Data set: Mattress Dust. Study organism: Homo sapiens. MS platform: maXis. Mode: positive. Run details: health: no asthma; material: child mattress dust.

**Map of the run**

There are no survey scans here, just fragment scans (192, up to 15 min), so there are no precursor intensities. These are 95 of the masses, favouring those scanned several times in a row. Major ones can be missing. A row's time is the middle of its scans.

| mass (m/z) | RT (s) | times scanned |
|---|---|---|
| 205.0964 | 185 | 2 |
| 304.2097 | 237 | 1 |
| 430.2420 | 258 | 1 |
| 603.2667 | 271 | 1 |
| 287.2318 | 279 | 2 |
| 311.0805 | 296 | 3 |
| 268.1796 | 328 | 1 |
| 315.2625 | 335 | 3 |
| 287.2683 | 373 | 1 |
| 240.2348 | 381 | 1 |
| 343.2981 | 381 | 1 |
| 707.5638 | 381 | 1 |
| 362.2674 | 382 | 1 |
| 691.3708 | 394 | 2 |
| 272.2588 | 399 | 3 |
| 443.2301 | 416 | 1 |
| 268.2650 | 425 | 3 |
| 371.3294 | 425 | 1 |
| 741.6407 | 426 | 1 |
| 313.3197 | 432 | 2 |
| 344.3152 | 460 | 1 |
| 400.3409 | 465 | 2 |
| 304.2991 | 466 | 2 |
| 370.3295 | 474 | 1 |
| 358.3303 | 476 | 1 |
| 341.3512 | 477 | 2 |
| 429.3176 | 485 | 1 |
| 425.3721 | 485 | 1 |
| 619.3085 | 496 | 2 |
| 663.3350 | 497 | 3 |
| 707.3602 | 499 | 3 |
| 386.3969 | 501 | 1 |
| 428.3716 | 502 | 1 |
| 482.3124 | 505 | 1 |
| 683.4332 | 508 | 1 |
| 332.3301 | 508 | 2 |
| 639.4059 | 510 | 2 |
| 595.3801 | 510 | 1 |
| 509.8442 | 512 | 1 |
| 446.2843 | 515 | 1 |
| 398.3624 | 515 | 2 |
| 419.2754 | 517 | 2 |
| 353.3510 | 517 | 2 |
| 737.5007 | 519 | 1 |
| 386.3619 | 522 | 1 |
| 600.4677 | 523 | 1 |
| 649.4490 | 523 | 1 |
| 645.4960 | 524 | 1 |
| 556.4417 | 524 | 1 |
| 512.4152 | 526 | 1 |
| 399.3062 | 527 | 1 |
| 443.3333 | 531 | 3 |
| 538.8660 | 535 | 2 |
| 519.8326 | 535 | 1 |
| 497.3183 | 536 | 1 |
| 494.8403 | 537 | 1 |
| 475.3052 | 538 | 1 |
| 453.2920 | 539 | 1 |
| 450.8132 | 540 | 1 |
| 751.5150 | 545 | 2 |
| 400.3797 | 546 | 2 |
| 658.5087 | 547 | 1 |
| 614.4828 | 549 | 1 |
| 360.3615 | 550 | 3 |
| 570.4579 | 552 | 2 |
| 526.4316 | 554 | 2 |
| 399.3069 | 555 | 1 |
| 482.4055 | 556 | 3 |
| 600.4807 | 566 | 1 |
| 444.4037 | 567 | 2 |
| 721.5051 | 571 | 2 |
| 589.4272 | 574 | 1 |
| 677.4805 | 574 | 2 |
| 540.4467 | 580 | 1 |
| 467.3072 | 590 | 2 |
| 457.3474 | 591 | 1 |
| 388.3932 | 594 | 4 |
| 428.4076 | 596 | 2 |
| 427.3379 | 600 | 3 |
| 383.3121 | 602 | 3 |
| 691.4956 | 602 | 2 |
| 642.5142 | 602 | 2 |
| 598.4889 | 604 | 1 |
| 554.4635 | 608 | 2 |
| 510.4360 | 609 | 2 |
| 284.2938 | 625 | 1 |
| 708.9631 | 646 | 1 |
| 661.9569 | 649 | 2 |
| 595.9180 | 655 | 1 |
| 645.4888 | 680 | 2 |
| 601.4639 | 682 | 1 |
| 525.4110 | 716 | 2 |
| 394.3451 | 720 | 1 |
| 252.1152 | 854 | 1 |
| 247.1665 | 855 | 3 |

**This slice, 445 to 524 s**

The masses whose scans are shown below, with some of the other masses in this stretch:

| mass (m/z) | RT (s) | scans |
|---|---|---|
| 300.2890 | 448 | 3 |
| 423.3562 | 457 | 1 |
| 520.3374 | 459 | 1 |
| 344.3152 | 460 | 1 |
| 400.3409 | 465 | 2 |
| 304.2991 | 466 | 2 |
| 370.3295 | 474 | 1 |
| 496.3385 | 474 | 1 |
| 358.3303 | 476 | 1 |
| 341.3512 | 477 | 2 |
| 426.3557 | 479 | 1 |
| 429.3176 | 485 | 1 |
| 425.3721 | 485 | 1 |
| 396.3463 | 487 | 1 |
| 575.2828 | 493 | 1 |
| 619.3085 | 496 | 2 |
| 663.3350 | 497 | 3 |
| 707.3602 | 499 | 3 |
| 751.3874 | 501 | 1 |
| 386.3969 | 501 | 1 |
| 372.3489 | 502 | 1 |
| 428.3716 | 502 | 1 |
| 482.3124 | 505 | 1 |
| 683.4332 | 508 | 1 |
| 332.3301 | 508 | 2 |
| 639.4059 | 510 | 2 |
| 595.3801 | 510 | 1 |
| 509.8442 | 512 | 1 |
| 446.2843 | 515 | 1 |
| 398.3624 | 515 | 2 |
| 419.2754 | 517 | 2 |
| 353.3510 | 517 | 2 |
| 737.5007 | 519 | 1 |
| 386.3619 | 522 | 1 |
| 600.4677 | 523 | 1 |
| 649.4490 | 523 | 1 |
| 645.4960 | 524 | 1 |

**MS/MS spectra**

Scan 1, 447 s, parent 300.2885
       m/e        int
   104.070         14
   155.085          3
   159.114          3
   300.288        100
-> Ion formula C18H38NO2+; adduct and structure open. (p = 1.00).
Annotated peaks: 104.070 C4H10NO2+ loss of C14H28 | 300.288 C18H38NO2+ (precursor)

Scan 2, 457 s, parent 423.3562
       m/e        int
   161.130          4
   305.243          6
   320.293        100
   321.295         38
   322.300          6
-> [M+H]+ of C25H46N2O3; a weak lead is CCCCCC=CCC=CCCCCCCCC(=O)NCCC[N+](C)(C)CC(=O)[O-] or something close to it. (p = 0.55).
Annotated peaks: 320.293 C21H38NO+ loss of C4H9NO2

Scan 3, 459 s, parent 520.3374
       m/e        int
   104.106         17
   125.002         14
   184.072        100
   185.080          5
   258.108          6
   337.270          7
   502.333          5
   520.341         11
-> lysophosphatidylcholine; LPC 18:2; C26H50NO7P; [M+H]+.
Annotated peaks: 104.106 C5H14NO+ | 184.072 C5H15NO4P+ | 185.080 C9H13O4+ | 258.108 C8H21NO6P+ | 337.270 C21H37O3+ loss of C5H14NO4P | 502.333 C26H49NO6P+ loss of H2O | 520.341 C26H51NO7P+ (precursor)

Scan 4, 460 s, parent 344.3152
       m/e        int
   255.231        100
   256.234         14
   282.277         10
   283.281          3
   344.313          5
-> Ion formula probably C20H42NO3+. (p = 0.74).
Annotated peaks: 255.231 C16H31O2+ loss of C4H11NO | 282.277 C18H36NO+ loss of C2H6O2 | 344.313 C20H42NO3+ (precursor)

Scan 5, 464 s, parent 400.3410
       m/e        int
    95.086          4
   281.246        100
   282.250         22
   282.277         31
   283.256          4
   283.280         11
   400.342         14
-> Likely formula C23H46NO4 ([M]+, ion C23H46NO4+). (p = 0.93).
Chance of each structure for C23H46NO4 [M]+: CCCCCCC=CCCCCCCCC(=O)OCC[N+](C)(CCO)CCO: 0.25 | 2-[(3S)-3-acetyloxyhexadecanoyl]oxyethyl-trimethylazanium, CCCCCCCCCCCCCC(CC(=O)OCC[N+](C)(C)C)OC(C)=O: 0.09 | something else: 0.66
Annotated peaks: 95.086 C7H11+ | 281.246 C18H33O2+ loss of C5H13NO2 | 282.277 C18H36NO+ loss of C5H10O3 | 400.342 C23H46NO4+ (precursor)

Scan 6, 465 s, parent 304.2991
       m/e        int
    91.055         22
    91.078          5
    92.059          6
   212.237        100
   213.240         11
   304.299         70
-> [M]+ of C21H38N: Benzododecinium, CCCCCCCCCCCC[N+](C)(C)Cc1ccccc1, or an isomer much like it. (p = 0.97). Likely class: Benzene and substituted derivatives.
Annotated peaks: 91.055 C7H7+ | 212.237 C14H30N+ loss of C7H8 | 304.299 C21H38N+ (precursor)

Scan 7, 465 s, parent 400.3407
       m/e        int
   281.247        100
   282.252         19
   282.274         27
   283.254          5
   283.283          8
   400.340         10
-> Likely formula C23H46NO4 ([M]+, ion C23H46NO4+). (p = 0.94).
Chance of each structure for C23H46NO4 [M]+: CCCCCCC=CCCCCCCCC(=O)OCC[N+](C)(CCO)CCO: 0.25 | 2-[(3S)-3-acetyloxyhexadecanoyl]oxyethyl-trimethylazanium, CCCCCCCCCCCCCC(CC(=O)OCC[N+](C)(C)C)OC(C)=O: 0.09 | something else: 0.66
Annotated peaks: 281.247 C18H33O2+ loss of C5H13NO2 | 400.340 C23H46NO4+ (precursor)

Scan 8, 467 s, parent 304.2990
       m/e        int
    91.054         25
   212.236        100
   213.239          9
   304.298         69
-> [M]+ of C21H38N: Benzododecinium, CCCCCCCCCCCC[N+](C)(C)Cc1ccccc1, or an isomer much like it. (p = 0.97). Likely class: Benzene and substituted derivatives.
Annotated peaks: 91.054 C7H7+ | 212.236 C14H30N+ loss of C7H8 | 304.298 C21H38N+ (precursor)

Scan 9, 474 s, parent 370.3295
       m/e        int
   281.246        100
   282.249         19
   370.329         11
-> Likely formula C22H44NO3 ([M]+, ion C22H44NO3+). (p = 0.80).
Chance of each structure for C22H44NO3 [M]+: CCCCCCC=CCCCCCCCC(=O)OCC[N+](C)(C)CCO (in silico): 0.19 | something else: 0.81
Annotated peaks: 281.246 C18H33O2+ loss of C4H11NO | 370.329 C22H44NO3+ (precursor)

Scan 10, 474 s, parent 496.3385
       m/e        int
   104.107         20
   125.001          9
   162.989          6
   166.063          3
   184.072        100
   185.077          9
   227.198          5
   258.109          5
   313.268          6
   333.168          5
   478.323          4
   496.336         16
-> Lipid: LPC 16:0 (C24H50NO7P, [M+H]+). The spectrum gives chain length, not branching or attachment site.
Annotated peaks: 104.107 C5H14NO+ | 125.001 C2H6O4P+ | 184.072 C5H15NO4P+ | 258.109 C8H21NO6P+ | 496.336 C24H51NO7P+ (precursor)

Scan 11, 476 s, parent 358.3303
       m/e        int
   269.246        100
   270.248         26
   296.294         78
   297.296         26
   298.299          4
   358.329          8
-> Ion formula C21H44NO3+; adduct and structure open. (p = 0.99). Likely class: Fatty Acyls.
Annotated peaks: 269.246 C17H33O2+ loss of C4H11NO | 296.294 C19H38NO+ loss of C2H6O2 | 358.329 C21H44NO3+ (precursor)

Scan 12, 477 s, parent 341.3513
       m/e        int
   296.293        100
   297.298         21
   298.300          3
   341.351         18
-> [M+H]+ of C21H44N2O; probably N-[3-(dimethylamino)propyl]hexadecanamide, CCCCCCCCCCCCCCCC(=O)NCCCN(C)C or a near isomer. (p = 0.71). Likely class: Fatty Acyls.
Annotated peaks: 296.293 C19H38NO+ loss of C2H7N | 341.351 C21H45N2O+ (precursor)

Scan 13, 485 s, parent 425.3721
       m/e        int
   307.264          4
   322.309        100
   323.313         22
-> [M+H]+ of C25H48N2O3; a weak lead is CCCCCCCCC=CCCCCCCCC(=O)NCCC[N+](C)(C)CC(=O)[O-] or something close to it. (p = 0.69).
Annotated peaks: 322.309 C21H40NO+ loss of C4H9NO2

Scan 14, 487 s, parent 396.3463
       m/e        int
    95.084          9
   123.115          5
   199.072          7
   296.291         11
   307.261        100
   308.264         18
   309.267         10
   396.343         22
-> Likely formula C24H46NO3 ([M]+, ion C24H46NO3+). (p = 0.82). Likely class: Fatty Acyls.
Chance of each structure: CCCCCC=CCC=CCCCCCCCC(=O)OCC[N+](C)(C)CCO as [M]+ (in silico): 0.15 | CCCCCC=CCC=CCCCCCCCC(=O)OCCN(C)CCOC as [M+H]+: 0.03 | something else: 0.82
Annotated peaks: 95.084 C7H11+ | 123.115 C9H15+ | 307.261 C20H35O2+ loss of C4H11NO | 396.343 C24H46NO3+ (precursor)

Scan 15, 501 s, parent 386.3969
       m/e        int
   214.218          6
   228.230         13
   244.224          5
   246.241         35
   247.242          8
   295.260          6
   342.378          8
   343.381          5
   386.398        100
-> Ion formula C24H52NO2+; adduct and structure open. (p = 0.99).
Chance of each structure for C24H52NO2 [M]+: didecyl-bis(2-hydroxyethyl)azanium, CCCCCCCCCC[N+](CCO)(CCO)CCCCCCCCCC: 0.12 | something else: 0.88
Annotated peaks: 214.218 C13H28NO+ loss of C11H24O | 228.230 C14H30NO+ loss of C10H22O | 246.241 C14H32NO2+ loss of C10H20 | 386.398 C24H52NO2+ (precursor)

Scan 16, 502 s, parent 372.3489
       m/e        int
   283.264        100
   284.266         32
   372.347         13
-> [M]+ of C22H46NO3; a weak lead is 2-hexadecanoyloxyethyl-(2-hydroxyethyl)-dimethylazanium, CCCCCCCCCCCCCCCC(=O)OCC[N+](C)(C)CCO or something close to it. (p = 0.63). Likely class: Organonitrogen compounds.
Annotated peaks: 283.264 C18H35O2+ loss of C4H11NO | 372.347 C22H46NO3+ (precursor)

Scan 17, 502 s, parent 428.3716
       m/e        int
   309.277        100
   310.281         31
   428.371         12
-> Likely formula C25H50NO4 ([M]+, ion C25H50NO4+). (p = 0.84).
Chance of each structure for C25H50NO4 [M]+: CCCCCCCCC=CCCCCCCCC(=O)OCC[N+](C)(CCO)CCO: 0.38 | something else: 0.62
Annotated peaks: 309.277 C20H37O2+ loss of C5H13NO2 | 428.371 C25H50NO4+ (precursor)

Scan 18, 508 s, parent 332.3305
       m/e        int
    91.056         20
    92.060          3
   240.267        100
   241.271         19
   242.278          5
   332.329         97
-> [M]+ of C23H42N: Benzyl-dimethyl-tetradecylammonium, CCCCCCCCCCCCCC[N+](C)(C)Cc1ccccc1, or an isomer much like it. (p = 0.97). Likely class: Benzene and substituted derivatives.
Annotated peaks: 91.056 C7H7+ | 240.267 C16H34N+ loss of C7H8 | 332.329 C23H42N+ (precursor)

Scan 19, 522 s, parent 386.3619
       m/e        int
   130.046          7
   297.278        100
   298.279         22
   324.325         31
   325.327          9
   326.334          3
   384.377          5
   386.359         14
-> Ion formula C23H48NO3+; adduct and structure open. (p = 0.91). Likely class: Fatty Acyls.
Annotated peaks: 297.278 C19H37O2+ loss of C4H11NO | 324.325 C21H42NO+ loss of C2H6O2 | 386.359 C23H48NO3+ (precursor)

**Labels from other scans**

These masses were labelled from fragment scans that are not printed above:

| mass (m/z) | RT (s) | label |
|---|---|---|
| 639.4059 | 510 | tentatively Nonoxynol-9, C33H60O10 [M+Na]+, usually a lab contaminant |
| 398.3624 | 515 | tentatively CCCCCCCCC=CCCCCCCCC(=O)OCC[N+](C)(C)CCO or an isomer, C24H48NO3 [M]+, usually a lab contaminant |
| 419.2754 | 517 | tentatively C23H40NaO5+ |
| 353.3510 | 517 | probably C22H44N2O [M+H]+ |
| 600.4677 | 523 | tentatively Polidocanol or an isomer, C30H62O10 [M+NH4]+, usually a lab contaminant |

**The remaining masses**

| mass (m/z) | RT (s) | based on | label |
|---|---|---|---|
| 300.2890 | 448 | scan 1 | C18H38NO2+ |
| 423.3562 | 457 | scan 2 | tentatively CCCCCC=CCC=CCCCCCCCC(=O)NCCC[N+](C)(C)CC(=O)[O-] or an isomer, C25H46N2O3 [M+H]+ |
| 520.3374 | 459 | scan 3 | LPC 18:2, C26H50NO7P [M+H]+ |
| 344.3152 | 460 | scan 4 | tentatively C20H42NO3+ |
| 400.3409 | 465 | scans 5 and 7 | probably C23H46NO4 [M]+ |
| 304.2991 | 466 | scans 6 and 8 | Benzododecinium or an isomer, C21H38N [M]+, usually a lab contaminant |
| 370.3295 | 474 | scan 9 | probably C22H44NO3 [M]+ |
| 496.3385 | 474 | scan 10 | LPC 16:0, C24H50NO7P [M+H]+ |
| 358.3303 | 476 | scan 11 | C21H44NO3+ |
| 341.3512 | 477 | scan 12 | likely N-[3-(dimethylamino)propyl]hexadecanamide or an isomer, C21H44N2O [M+H]+, usually a lab contaminant |
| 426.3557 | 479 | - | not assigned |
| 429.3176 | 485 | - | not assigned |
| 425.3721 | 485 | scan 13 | tentatively CCCCCCCCC=CCCCCCCCC(=O)NCCC[N+](C)(C)CC(=O)[O-] or an isomer, C25H48N2O3 [M+H]+, usually a lab contaminant |
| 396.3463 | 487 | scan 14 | probably C24H46NO3 [M]+ |
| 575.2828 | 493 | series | likely an ethoxylated polymer, one of a series 44.026 Da apart in neutral mass |
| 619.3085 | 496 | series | likely an ethoxylated polymer, one of a series 44.026 Da apart in neutral mass |
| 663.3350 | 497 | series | likely an ethoxylated polymer, one of a series 44.026 Da apart in neutral mass |
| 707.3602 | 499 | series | likely an ethoxylated polymer, one of a series 44.026 Da apart in neutral mass |
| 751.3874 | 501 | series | likely an ethoxylated polymer, one of a series 44.026 Da apart in neutral mass |
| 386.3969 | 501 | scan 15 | C24H52NO2+ |
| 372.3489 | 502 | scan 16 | tentatively 2-hexadecanoyloxyethyl-(2-hydroxyethyl)-dimethylazanium or an isomer, C22H46NO3 [M]+ |
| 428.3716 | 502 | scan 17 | probably C25H50NO4 [M]+ |
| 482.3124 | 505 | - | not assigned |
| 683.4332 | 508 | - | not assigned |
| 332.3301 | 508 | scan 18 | Benzyl-dimethyl-tetradecylammonium or an isomer, C23H42N [M]+, usually a lab contaminant |
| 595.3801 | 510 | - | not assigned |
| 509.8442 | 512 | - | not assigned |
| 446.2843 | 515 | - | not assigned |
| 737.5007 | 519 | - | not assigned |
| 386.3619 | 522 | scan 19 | C23H48NO3+ |
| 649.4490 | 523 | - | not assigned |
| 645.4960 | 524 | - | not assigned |